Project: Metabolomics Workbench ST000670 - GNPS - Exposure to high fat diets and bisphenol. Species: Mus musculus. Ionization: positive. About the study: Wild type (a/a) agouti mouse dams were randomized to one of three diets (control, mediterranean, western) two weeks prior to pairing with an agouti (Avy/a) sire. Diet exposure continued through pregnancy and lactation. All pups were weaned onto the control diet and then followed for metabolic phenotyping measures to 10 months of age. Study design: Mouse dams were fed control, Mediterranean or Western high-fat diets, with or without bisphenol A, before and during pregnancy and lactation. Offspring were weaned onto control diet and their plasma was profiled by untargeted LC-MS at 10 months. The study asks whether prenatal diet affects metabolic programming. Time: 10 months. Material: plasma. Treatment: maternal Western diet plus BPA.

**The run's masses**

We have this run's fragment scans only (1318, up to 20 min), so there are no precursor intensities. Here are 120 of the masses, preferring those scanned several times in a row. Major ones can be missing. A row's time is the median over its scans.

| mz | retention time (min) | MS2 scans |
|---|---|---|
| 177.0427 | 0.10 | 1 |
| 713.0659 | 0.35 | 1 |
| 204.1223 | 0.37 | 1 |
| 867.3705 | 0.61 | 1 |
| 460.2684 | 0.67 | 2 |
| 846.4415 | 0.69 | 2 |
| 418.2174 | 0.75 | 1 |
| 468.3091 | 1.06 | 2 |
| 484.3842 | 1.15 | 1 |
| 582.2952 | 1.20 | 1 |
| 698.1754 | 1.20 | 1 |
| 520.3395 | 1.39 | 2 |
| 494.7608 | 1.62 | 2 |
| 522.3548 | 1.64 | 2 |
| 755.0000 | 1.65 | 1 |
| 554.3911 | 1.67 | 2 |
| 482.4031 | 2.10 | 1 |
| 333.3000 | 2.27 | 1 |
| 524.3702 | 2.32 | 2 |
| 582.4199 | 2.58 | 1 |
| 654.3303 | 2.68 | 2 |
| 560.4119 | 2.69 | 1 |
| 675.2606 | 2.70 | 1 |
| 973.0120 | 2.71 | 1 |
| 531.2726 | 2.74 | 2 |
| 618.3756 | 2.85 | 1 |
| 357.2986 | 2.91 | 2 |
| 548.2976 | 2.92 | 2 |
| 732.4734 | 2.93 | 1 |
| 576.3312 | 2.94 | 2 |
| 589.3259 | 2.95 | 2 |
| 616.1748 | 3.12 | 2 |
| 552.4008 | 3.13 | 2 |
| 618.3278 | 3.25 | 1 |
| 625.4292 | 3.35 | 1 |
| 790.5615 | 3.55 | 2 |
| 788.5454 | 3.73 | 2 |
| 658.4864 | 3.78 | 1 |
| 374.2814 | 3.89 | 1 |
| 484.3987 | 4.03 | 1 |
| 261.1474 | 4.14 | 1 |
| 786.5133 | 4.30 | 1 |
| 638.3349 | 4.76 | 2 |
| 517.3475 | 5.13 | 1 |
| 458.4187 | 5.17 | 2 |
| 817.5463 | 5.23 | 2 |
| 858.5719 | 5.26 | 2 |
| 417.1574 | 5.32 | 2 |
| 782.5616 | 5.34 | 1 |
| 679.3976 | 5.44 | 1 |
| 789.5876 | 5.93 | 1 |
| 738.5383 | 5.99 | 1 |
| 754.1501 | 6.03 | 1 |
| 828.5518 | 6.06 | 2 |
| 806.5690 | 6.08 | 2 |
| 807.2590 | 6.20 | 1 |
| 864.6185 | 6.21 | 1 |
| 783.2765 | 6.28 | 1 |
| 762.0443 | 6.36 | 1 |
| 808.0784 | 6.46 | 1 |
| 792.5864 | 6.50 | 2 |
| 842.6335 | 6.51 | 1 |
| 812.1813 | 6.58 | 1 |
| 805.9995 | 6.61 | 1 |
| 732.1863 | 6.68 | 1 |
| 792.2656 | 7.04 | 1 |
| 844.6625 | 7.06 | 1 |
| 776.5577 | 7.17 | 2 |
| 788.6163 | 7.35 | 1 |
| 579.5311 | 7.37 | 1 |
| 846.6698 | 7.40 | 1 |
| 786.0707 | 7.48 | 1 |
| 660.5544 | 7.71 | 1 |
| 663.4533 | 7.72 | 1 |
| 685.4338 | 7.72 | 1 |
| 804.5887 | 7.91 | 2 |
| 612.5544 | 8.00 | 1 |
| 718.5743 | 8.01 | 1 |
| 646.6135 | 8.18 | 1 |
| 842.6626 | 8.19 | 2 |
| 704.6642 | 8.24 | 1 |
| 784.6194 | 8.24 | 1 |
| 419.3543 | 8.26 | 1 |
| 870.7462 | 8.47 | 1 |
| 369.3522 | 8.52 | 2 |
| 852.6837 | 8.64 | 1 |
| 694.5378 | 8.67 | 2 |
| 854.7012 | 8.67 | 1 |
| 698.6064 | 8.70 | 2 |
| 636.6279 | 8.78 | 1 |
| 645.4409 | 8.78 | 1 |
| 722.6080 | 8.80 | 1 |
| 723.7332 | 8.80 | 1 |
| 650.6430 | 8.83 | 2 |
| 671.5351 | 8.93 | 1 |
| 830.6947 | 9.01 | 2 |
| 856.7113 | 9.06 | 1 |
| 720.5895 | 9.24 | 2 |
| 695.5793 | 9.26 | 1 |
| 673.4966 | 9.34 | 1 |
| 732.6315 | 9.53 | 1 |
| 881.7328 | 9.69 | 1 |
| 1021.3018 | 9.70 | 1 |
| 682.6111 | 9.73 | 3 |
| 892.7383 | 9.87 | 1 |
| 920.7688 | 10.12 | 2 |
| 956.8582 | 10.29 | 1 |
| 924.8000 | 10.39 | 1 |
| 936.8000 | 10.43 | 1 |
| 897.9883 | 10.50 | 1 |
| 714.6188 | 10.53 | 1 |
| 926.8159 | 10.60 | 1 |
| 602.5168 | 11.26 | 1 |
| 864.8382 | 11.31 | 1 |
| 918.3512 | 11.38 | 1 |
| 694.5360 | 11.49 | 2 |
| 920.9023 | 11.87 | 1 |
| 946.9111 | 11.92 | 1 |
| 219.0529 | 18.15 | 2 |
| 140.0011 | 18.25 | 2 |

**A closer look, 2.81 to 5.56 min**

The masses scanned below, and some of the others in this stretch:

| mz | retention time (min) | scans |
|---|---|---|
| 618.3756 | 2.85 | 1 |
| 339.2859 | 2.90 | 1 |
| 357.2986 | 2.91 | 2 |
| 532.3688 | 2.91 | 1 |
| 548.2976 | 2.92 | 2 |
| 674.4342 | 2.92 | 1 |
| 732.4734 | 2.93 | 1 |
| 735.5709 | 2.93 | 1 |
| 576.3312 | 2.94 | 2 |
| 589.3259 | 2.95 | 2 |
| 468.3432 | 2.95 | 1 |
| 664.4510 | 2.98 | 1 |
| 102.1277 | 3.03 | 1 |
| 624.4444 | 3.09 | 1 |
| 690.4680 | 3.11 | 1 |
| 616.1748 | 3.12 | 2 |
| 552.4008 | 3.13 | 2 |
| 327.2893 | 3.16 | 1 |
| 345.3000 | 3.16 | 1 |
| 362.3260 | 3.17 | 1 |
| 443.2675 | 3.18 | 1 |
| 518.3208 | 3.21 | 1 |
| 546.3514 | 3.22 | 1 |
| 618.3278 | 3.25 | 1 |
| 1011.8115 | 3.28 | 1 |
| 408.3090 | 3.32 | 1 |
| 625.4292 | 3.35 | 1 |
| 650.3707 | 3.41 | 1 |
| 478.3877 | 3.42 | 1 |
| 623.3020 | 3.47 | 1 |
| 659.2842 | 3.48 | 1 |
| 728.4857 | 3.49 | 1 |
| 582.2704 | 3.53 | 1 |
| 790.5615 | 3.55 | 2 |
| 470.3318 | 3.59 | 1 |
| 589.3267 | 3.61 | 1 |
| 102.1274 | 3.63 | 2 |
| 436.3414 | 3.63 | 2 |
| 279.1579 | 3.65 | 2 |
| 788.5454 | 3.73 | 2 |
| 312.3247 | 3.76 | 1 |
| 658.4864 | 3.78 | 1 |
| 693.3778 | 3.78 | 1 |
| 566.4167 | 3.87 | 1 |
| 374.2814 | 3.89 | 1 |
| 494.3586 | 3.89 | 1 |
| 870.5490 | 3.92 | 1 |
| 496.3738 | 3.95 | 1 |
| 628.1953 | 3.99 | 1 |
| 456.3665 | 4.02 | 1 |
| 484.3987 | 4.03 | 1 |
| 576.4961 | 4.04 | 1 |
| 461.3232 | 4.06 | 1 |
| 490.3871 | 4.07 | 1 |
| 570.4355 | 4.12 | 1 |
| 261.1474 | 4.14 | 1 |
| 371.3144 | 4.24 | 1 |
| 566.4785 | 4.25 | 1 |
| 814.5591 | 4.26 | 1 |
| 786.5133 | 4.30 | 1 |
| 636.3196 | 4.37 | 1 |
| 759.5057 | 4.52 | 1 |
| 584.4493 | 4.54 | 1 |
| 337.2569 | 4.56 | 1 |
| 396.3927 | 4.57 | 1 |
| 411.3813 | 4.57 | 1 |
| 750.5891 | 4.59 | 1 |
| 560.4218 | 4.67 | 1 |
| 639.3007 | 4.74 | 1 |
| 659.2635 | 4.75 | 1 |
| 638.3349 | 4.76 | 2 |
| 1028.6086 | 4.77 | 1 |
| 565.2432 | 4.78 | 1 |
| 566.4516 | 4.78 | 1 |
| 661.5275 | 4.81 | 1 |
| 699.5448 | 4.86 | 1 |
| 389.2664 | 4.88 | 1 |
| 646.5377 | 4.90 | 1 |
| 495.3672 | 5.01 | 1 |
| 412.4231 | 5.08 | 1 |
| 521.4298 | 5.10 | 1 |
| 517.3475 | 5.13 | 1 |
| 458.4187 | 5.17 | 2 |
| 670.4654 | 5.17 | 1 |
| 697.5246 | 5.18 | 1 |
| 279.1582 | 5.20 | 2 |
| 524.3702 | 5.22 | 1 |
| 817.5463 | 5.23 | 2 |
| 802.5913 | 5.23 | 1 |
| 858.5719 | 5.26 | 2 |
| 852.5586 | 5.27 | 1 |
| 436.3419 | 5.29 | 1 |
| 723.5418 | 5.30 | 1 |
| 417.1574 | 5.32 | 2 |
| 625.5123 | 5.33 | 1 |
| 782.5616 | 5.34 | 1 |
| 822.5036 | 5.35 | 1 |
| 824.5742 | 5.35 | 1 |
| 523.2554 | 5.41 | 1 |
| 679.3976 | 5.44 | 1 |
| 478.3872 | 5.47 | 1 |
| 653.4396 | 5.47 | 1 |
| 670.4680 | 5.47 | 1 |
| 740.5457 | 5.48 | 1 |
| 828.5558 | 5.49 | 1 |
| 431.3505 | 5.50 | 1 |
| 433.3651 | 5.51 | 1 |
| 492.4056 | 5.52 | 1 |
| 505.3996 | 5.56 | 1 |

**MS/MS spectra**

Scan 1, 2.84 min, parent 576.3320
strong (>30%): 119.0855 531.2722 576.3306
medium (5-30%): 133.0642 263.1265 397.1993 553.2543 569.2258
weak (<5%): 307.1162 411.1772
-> Fragments with one fitting formula: 119.0855 C9H11+. Formula candidates: C35H46NO6+, score 0.37; C28H51NO9P+, score 0.12. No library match.

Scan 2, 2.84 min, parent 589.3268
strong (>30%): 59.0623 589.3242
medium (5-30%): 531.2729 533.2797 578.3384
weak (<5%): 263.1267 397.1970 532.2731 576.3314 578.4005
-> Ion formula probably C35H45N2O6+. Another ion of the same compound would help confirm this.

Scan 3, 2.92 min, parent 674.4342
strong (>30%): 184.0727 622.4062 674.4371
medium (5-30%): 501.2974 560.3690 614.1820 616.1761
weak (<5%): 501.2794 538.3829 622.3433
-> Formula candidates: C33H66NNaO9P+, score 0.17. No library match.

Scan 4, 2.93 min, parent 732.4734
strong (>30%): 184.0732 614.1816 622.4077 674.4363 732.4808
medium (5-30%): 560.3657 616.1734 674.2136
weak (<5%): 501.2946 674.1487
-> Formula candidates: C47H62N3O4+, score 0.08. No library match.

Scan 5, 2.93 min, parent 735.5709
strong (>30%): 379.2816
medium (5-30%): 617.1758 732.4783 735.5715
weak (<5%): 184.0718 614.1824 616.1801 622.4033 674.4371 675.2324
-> Likely the lipid MG 18:1 (C21H40O4, [2M+Na]+). Another ion of the same compound would help confirm this. Confidence 0.79.
Peaks: 379.2816 = C21H40NaO4+; 735.5715 = precursor

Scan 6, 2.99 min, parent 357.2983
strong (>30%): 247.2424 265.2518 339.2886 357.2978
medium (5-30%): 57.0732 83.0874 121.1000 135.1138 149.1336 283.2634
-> Elutes with scan 5, and together they fit one molecule, C21H40O4, as [2M+Na]+ there and [M+H]+ here. Lipid MG 18:1 (C21H40O4, [M+H]+), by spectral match. Belongs to monoacylglycerol.
Peaks: 247.2424 = C18H31+; 265.2518 = C18H33O+ (loss of C3H8O3); 283.2634 = C18H35O2+ (loss of C3H6O2); 339.2886 = C21H39O3+ (loss of H2O); 357.2978 = precursor

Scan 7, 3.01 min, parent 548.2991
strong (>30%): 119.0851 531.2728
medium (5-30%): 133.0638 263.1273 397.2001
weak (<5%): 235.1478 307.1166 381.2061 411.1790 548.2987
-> C33H42NO6+; most likely C33H38O6 as [M+NH4]+. No structure assigned. Confidence 0.90.
Peaks: 119.0851 = C9H11+; 133.0638 = C9H9O+; 263.1273 = C15H19O4+; 397.2001 = C24H29O5+ (loss of C9H13NO); 411.1790 = C24H27O6+ (loss of C9H15N); 531.2728 = C33H39O6+ (loss of NH3); 548.2987 = precursor

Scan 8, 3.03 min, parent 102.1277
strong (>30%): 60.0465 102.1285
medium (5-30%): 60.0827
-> Ion formula probably C6H16N+.

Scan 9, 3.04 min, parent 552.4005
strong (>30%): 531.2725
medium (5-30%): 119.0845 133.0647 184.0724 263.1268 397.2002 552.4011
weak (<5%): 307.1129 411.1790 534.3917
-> Ion formula probably C28H59NO7P+. This scan alone may not settle the call. Some main peaks are unassigned, so the spectrum may be mixed.

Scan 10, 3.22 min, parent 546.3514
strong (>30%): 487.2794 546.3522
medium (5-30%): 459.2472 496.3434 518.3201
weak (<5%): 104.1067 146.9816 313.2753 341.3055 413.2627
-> C26H54NNaO7P+; most likely C26H54NO7P as [M+Na]+. No structure assigned. Confidence 1.00. Likely class: Glycerophospholipids.
Peaks: 104.1067 = C5H14NO+; 146.9816 = C2H5NaO4P+; 341.3055 = C21H41O3+; 459.2472 = C21H41NaO7P+ (loss of C5H13N); 487.2794 = C23H45NaO7P+ (loss of C3H9N); 518.3201 = C24H50NNaO7P+ (loss of C2H4); 546.3522 = precursor

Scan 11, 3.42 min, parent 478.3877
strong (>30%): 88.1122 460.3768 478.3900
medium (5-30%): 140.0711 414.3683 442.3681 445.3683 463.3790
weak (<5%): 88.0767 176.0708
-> Ion formula C29H52NO4+; adduct and structure open. Confidence 0.99.
Peaks: 88.1122 = C5H14N+; 140.0711 = C7H10NO2+; 176.0708 = C10H10NO2+; 442.3681 = C29H48NO2+ (loss of 2 H2O); 460.3768 = C29H50NO3+ (loss of H2O); 478.3900 = precursor

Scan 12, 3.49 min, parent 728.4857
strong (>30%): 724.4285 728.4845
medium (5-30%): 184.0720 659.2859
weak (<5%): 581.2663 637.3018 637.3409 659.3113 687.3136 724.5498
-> Ion formula probably C39H71NO9P+.

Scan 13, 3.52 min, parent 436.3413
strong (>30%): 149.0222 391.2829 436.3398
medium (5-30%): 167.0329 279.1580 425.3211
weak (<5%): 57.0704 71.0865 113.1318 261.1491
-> C26H46NO4+; most likely C26H42O4 as [M+NH4]+. No structure assigned.

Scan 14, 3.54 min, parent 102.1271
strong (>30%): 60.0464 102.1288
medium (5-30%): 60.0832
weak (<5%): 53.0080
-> Ion formula probably C6H16N+.

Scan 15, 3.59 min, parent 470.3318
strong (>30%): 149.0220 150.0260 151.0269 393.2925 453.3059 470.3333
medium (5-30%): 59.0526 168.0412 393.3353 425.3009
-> Losses from the precursor: NH3 to 453.3059. Formula: undetermined. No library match.

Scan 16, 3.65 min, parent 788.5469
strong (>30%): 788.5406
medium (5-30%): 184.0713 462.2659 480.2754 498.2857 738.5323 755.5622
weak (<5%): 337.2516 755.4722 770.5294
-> Ion formula probably C42H79NO10P+. This scan alone may not settle the call.

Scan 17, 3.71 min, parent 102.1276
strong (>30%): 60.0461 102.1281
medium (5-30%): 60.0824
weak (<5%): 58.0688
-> Ion formula probably C6H16N+.

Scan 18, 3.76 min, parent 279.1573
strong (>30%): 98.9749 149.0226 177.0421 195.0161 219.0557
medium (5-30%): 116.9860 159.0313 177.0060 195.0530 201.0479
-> C16H23O4+; most likely C16H22O4 as [M+H]+. No structure assigned. Some main peaks are unassigned, so the spectrum may be mixed.

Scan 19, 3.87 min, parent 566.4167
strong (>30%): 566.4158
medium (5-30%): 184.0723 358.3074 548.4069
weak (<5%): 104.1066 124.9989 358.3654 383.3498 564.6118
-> Fragments are those of a lysophosphatidylcholine. Mass fits LPC 21:0, C29H60NO7P, as [M+H]+.
Peaks: 104.1066 = C5H14NO+; 124.9989 = C2H6O4P+; 184.0723 = C5H15NO4P+; 383.3498 = C24H47O3+ (loss of C5H14NO4P); 548.4069 = C29H59NO6P+ (loss of H2O); 566.4158 = precursor

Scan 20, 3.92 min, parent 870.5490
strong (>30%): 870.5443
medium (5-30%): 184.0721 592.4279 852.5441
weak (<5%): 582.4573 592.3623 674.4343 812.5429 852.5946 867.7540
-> Ion formula probably C46H81NO12P+. Confidence 0.63.
Peaks: 184.0721 = C5H15NO4P+; 582.4573 = C30H64NO9+; 592.3623 = C29H55NO9P+; 592.4279 = C35H61O5P+•; 812.5429 = C44H79NO10P+ (loss of C2H2O2); 870.5443 = precursor
Possible structures for C46H80NO12P [M+H]+ (probability): 22% CCC=CCC(C=CC1C2CC(OO2)C1CC=CCCCC(=O)OC(COC(=O)CCCCCCCC=CCCCCCCCC)COP(=O)([O-])OCC[N+](C)(C)C)OO; 5% CCC=CCC=CCC=CCCCCCCCC(=O)OCC(COP(=O)([O-])OCC[N+](C)(C)C)OC(=O)CCCC=CCC1C(O)CC(O)OC1C=CC(O)CCCCC; 73% none of these

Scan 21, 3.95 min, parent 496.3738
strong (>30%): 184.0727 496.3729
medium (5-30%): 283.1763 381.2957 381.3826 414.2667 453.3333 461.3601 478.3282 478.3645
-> Ion formula C25H55NO6P+; adduct and structure open. Confidence 0.92.
Peaks: 184.0727 = C5H15NO4P+; 453.3333 = C23H50O6P+ (loss of C2H5N); 478.3645 = C25H53NO5P+ (loss of H2O); 496.3729 = precursor

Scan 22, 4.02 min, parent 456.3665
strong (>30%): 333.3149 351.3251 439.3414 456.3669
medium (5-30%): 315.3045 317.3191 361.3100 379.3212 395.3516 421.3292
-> Ion formula C26H50NO5+; adduct and structure open. Confidence 0.99. Likely class: Fatty Acyls.
Peaks: 315.3045 = C23H39+; 317.3191 = C23H41+ (loss of C3H9NO5); 333.3149 = C23H41O+ (loss of C3H9NO4); 351.3251 = C23H43O2+ (loss of C3H7NO3); 361.3100 = C24H41O2+; 379.3212 = C24H43O3+ (loss of C2H7NO2); 395.3516 = C25H47O3+ (loss of CH3NO2); 421.3292 = C26H45O4+ (loss of H2O + NH3); 439.3414 = C26H47O5+ (loss of NH3); 456.3669 = precursor

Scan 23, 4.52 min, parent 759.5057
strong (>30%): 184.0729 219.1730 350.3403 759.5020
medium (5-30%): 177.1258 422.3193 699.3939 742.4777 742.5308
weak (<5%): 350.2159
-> Losses from the precursor: NH3 to 742.4777. Formula candidates: C45H67N4O6+, score 0.17. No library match.

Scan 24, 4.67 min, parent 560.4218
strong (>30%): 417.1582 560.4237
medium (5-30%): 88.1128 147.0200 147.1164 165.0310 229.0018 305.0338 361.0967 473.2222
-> Fragments with one fitting formula: 147.1164 C11H15+, 88.1128 C5H14N+. Formula: undetermined. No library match.

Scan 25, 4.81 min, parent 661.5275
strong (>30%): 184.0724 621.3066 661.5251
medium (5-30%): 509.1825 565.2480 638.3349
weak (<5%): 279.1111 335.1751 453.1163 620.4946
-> Lipid: SM 31:1;O2 (C36H73N2O6P, [M+H]+).
Peaks: 184.0724 = C5H15NO4P+; 661.5251 = precursor

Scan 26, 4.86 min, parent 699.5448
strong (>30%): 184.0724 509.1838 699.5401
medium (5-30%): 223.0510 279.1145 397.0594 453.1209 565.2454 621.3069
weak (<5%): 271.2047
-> Lipid: SM 34:3;O2 (C39H75N2O6P, [M+H]+).
Peaks: 184.0724 = C5H15NO4P+; 271.2047 = C19H27O+; 279.1145 = C15H20O3P+; 699.5401 = precursor

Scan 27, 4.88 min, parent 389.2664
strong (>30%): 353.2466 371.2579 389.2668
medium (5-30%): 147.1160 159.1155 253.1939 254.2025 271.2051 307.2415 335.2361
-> Ion formula C24H37O4+; adduct and structure open. Confidence 1.00.
Peaks: 147.1160 = C11H15+; 253.1939 = C19H25+ (loss of C5H12O4); 254.2025 = C19H26+•; 271.2051 = C19H27O+ (loss of C5H10O3); 307.2415 = C23H31+; 335.2361 = C24H31O+ (loss of 3 H2O); 353.2466 = C24H33O2+ (loss of 2 H2O); 371.2579 = C24H35O3+ (loss of H2O); 389.2668 = precursor

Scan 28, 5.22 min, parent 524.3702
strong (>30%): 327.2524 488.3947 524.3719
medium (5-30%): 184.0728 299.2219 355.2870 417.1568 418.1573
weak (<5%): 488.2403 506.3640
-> Ion formula probably C26H55NO7P+. Confidence 0.90. Likely class: Glycerophospholipids.
Peaks: 184.0728 = C5H15NO4P+; 299.2219 = C17H31O4+; 327.2524 = C19H35O4+; 524.3719 = precursor

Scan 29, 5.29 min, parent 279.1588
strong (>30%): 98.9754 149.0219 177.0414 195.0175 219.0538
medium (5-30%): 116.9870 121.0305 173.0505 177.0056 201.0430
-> Ion formula C16H23O4+; adduct and structure open.

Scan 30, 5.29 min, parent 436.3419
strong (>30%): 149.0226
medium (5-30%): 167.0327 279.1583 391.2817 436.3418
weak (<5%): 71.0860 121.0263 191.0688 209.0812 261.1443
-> C26H46NO4+; most likely C26H42O4 as [M+NH4]+. No structure assigned. Confidence 0.88. Likely class: Benzene and substituted derivatives. This scan alone may not settle the call.
Peaks: 149.0226 = C8H5O3+; 279.1583 = C16H23O4+ (loss of C10H23N); 391.2817 = C24H39O4+ (loss of C2H7N); 436.3418 = precursor

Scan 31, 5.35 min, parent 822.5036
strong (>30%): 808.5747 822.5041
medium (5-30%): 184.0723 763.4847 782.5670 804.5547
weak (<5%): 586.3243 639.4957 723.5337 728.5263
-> Ion formula probably C46H74NNaO8P+. Another ion of the same compound would help confirm this.

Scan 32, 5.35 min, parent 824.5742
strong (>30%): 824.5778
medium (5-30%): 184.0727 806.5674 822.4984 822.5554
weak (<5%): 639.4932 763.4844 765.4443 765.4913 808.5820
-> Ion formula probably C46H83NO9P+. This scan alone may not settle the call. Confidence 0.77.
Peaks: 184.0727 = C5H15NO4P+; 639.4932 = C34H72O8P+ (loss of C12H11NO); 806.5674 = C46H81NO8P+ (loss of H2O); 824.5778 = precursor

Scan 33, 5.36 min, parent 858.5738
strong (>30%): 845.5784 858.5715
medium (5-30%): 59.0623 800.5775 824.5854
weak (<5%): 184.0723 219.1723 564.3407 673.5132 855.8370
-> Ion formula probably C50H76N5O7+. Another ion of the same compound would help confirm this.

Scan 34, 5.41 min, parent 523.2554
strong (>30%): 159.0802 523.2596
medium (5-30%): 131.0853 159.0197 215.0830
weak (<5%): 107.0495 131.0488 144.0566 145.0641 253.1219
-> Fragments with one fitting formula: 131.0853 C10H11+, 107.0495 C7H7O+. Formula: undetermined. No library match.

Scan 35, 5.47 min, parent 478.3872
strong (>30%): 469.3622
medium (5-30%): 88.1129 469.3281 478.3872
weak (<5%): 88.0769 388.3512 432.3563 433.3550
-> Ion formula probably C29H52NO4+. This scan alone may not settle the call. Some main peaks are unassigned, so the spectrum may be mixed.

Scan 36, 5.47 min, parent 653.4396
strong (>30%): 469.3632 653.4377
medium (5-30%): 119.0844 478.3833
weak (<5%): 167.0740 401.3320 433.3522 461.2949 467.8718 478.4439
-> Ion formula probably C40H61O7+. Another ion of the same compound would help confirm this.

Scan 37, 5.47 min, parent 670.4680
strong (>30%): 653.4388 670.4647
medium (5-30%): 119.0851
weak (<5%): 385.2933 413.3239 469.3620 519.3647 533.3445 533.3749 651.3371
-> C40H64NO7+; most likely C40H60O7 as [M+NH4]+. No structure assigned. Confidence 0.79.
Peaks: 119.0851 = C9H11+; 519.3647 = C31H51O6+ (loss of C9H13NO); 653.4388 = C40H61O7+ (loss of NH3); 670.4647 = precursor

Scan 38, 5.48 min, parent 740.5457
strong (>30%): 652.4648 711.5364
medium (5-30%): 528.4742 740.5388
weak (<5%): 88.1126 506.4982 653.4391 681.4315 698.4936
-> Formula candidates: C38H79NO10P+, score 0.18. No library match.

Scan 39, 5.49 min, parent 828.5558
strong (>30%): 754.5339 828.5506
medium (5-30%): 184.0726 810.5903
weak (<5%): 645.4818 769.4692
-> phosphatidylcholine; PC 40:9; C48H78NO8P; [M+H]+. Only the total of carbons and double bonds is known.
Peaks: 184.0726 = C5H15NO4P+; 828.5506 = precursor

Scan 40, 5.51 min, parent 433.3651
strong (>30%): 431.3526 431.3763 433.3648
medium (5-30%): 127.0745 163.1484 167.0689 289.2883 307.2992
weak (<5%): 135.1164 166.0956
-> Fragments with one fitting formula: 163.1484 C12H19+, 135.1164 C10H15+. Formula: undetermined. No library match.

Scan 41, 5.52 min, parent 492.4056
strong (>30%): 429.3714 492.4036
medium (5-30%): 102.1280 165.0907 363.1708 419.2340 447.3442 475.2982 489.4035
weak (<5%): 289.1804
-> Formula candidates: C30H54NO4+, score 0.57. The first would be C30H53NO4 as [M+H]+. If C30H54NO4+: assigned product ions: 447.3442 C28H47O4+, 429.3714 C29H49O2+, 165.0907 C10H13O2+, 102.1280 C6H16N+. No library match.

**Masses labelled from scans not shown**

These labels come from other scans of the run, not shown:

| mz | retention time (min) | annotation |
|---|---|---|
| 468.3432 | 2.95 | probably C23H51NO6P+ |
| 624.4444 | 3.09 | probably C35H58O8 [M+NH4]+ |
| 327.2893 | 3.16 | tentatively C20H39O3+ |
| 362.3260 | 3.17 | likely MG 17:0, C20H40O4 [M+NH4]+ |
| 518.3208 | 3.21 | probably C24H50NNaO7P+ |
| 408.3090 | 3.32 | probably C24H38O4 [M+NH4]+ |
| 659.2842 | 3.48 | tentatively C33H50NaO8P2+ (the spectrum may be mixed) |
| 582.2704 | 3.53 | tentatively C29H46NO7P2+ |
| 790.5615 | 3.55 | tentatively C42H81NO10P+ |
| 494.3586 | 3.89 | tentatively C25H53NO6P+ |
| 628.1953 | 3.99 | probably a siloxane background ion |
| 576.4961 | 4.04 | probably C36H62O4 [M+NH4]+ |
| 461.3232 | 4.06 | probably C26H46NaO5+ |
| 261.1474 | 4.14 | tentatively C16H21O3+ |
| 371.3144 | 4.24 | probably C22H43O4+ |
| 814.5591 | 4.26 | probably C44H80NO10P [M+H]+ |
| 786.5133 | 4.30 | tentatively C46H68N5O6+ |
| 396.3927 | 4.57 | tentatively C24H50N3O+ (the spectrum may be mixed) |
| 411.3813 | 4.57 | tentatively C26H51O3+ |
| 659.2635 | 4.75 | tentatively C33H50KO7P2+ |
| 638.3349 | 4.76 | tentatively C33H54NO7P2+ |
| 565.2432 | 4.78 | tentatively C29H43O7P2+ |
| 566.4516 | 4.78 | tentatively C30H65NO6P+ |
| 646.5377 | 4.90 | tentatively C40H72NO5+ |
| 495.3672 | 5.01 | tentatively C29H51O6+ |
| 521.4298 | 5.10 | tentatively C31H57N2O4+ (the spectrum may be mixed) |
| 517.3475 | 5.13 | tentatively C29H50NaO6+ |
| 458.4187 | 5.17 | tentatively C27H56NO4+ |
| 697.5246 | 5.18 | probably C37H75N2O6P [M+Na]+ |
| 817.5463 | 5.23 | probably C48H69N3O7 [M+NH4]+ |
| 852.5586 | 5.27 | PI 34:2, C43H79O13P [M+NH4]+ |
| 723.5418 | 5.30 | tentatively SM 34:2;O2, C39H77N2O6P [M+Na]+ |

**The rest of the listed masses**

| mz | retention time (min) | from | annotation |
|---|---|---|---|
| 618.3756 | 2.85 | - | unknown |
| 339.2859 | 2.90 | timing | probably [M+H-H2O]+ of the molecule that gives 357.2986 (putatively MG 18:1) |
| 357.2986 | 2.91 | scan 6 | putatively MG 18:1, C21H40O4 [M+H]+ |
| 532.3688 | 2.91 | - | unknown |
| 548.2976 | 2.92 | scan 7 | probably C33H38O6 [M+NH4]+ |
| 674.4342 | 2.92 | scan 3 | unknown |
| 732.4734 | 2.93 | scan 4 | unknown |
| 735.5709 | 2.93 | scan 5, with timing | probably [2M+Na]+ of the molecule that gives 357.2986 (putatively MG 18:1) |
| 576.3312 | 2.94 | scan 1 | unknown |
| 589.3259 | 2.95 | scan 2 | tentatively C35H45N2O6+ |
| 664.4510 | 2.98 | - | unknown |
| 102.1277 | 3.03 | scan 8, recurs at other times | tentatively C6H16N+ (perhaps background, or a peak's tail) |
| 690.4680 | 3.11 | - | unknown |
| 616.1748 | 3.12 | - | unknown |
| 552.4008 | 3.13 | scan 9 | tentatively C28H59NO7P+ (the spectrum may be mixed) |
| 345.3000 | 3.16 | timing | probably [M+H]+ of the molecule that gives 362.3260 (likely MG 17:0) |
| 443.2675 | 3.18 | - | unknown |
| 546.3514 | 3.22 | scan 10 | probably C26H54NO7P [M+Na]+ |
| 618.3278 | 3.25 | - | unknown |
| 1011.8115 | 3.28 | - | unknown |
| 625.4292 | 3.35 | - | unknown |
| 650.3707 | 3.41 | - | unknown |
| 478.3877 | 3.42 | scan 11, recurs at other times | C29H52NO4+ (perhaps background, or a peak's tail) |
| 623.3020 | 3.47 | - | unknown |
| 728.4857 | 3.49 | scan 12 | tentatively C39H71NO9P+ |
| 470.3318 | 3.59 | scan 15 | unknown |
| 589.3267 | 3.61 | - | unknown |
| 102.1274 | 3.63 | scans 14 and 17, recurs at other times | tentatively C6H16N+ (perhaps background, or a peak's tail) |
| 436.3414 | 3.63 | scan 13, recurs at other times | probably C26H42O4 [M+NH4]+ (perhaps background, or a peak's tail) |
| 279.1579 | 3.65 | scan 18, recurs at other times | probably C16H22O4 [M+H]+ (the spectrum may be mixed) (perhaps background, or a peak's tail) |
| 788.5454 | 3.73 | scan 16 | tentatively C42H79NO10P+ |
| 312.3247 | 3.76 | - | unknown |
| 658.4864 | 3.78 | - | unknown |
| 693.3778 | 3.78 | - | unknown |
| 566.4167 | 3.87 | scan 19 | LPC 21:0, C29H60NO7P [M+H]+ |
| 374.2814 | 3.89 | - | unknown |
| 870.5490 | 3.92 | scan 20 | tentatively C46H81NO12P+ |
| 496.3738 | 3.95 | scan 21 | C25H55NO6P+ |
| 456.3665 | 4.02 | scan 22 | C26H50NO5+ |
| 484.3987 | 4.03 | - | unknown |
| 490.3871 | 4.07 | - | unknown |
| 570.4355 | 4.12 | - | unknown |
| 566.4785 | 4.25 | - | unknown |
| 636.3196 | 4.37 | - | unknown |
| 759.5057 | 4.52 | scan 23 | unknown |
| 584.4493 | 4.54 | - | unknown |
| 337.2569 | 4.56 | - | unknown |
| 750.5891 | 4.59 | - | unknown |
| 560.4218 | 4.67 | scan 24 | unknown |
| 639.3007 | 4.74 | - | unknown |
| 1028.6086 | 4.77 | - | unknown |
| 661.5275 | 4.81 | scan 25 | SM 31:1;O2, C36H73N2O6P [M+H]+ |
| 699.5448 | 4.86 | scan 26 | SM 34:3;O2, C39H75N2O6P [M+H]+ |
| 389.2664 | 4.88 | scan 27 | C24H37O4+ |
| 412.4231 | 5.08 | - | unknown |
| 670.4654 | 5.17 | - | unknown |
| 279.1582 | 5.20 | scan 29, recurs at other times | probably C16H23O4+ (perhaps background, or a peak's tail) |
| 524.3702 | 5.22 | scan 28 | tentatively C26H55NO7P+ |
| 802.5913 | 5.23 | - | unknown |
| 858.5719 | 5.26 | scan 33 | tentatively C50H76N5O7+ |
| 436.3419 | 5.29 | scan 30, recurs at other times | probably C26H42O4 [M+NH4]+ (perhaps background, or a peak's tail) |
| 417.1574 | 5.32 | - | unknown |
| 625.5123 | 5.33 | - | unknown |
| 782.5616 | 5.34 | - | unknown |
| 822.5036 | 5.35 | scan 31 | tentatively C46H74NNaO8P+ |
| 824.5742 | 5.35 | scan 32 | tentatively C46H83NO9P+ |
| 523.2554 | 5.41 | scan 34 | unknown |
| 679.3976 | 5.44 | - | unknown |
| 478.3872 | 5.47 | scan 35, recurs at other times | tentatively C29H52NO4+ (the spectrum may be mixed) (perhaps background, or a peak's tail) |
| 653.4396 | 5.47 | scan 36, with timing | probably [M+H]+ of the molecule that gives 670.4680 (C40H60O7) |
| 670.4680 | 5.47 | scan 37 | probably C40H60O7 [M+NH4]+ |
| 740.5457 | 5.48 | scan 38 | unknown |
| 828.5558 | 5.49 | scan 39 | PC 40:9, C48H78NO8P [M+H]+ |
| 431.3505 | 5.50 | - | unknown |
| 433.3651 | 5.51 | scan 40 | unknown |
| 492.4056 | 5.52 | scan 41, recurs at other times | unknown (perhaps background, or a peak's tail) |
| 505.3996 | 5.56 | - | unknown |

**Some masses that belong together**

- At 2.91 min, 3 masses probably come from one molecule, putatively MG 18:1 (C21H40O4): 357.2986 [M+H]+, 339.2859 [M+H-H2O]+ and 735.5709 [2M+Na]+.
- At 3.17 min, 2 masses probably come from one molecule, likely MG 17:0 (C20H40O4): 362.3260 [M+NH4]+ and 345.3000 [M+H]+.
- At 5.47 min, 2 masses probably come from one molecule, C40H60O7: 670.4680 [M+NH4]+ and 653.4396 [M+H]+.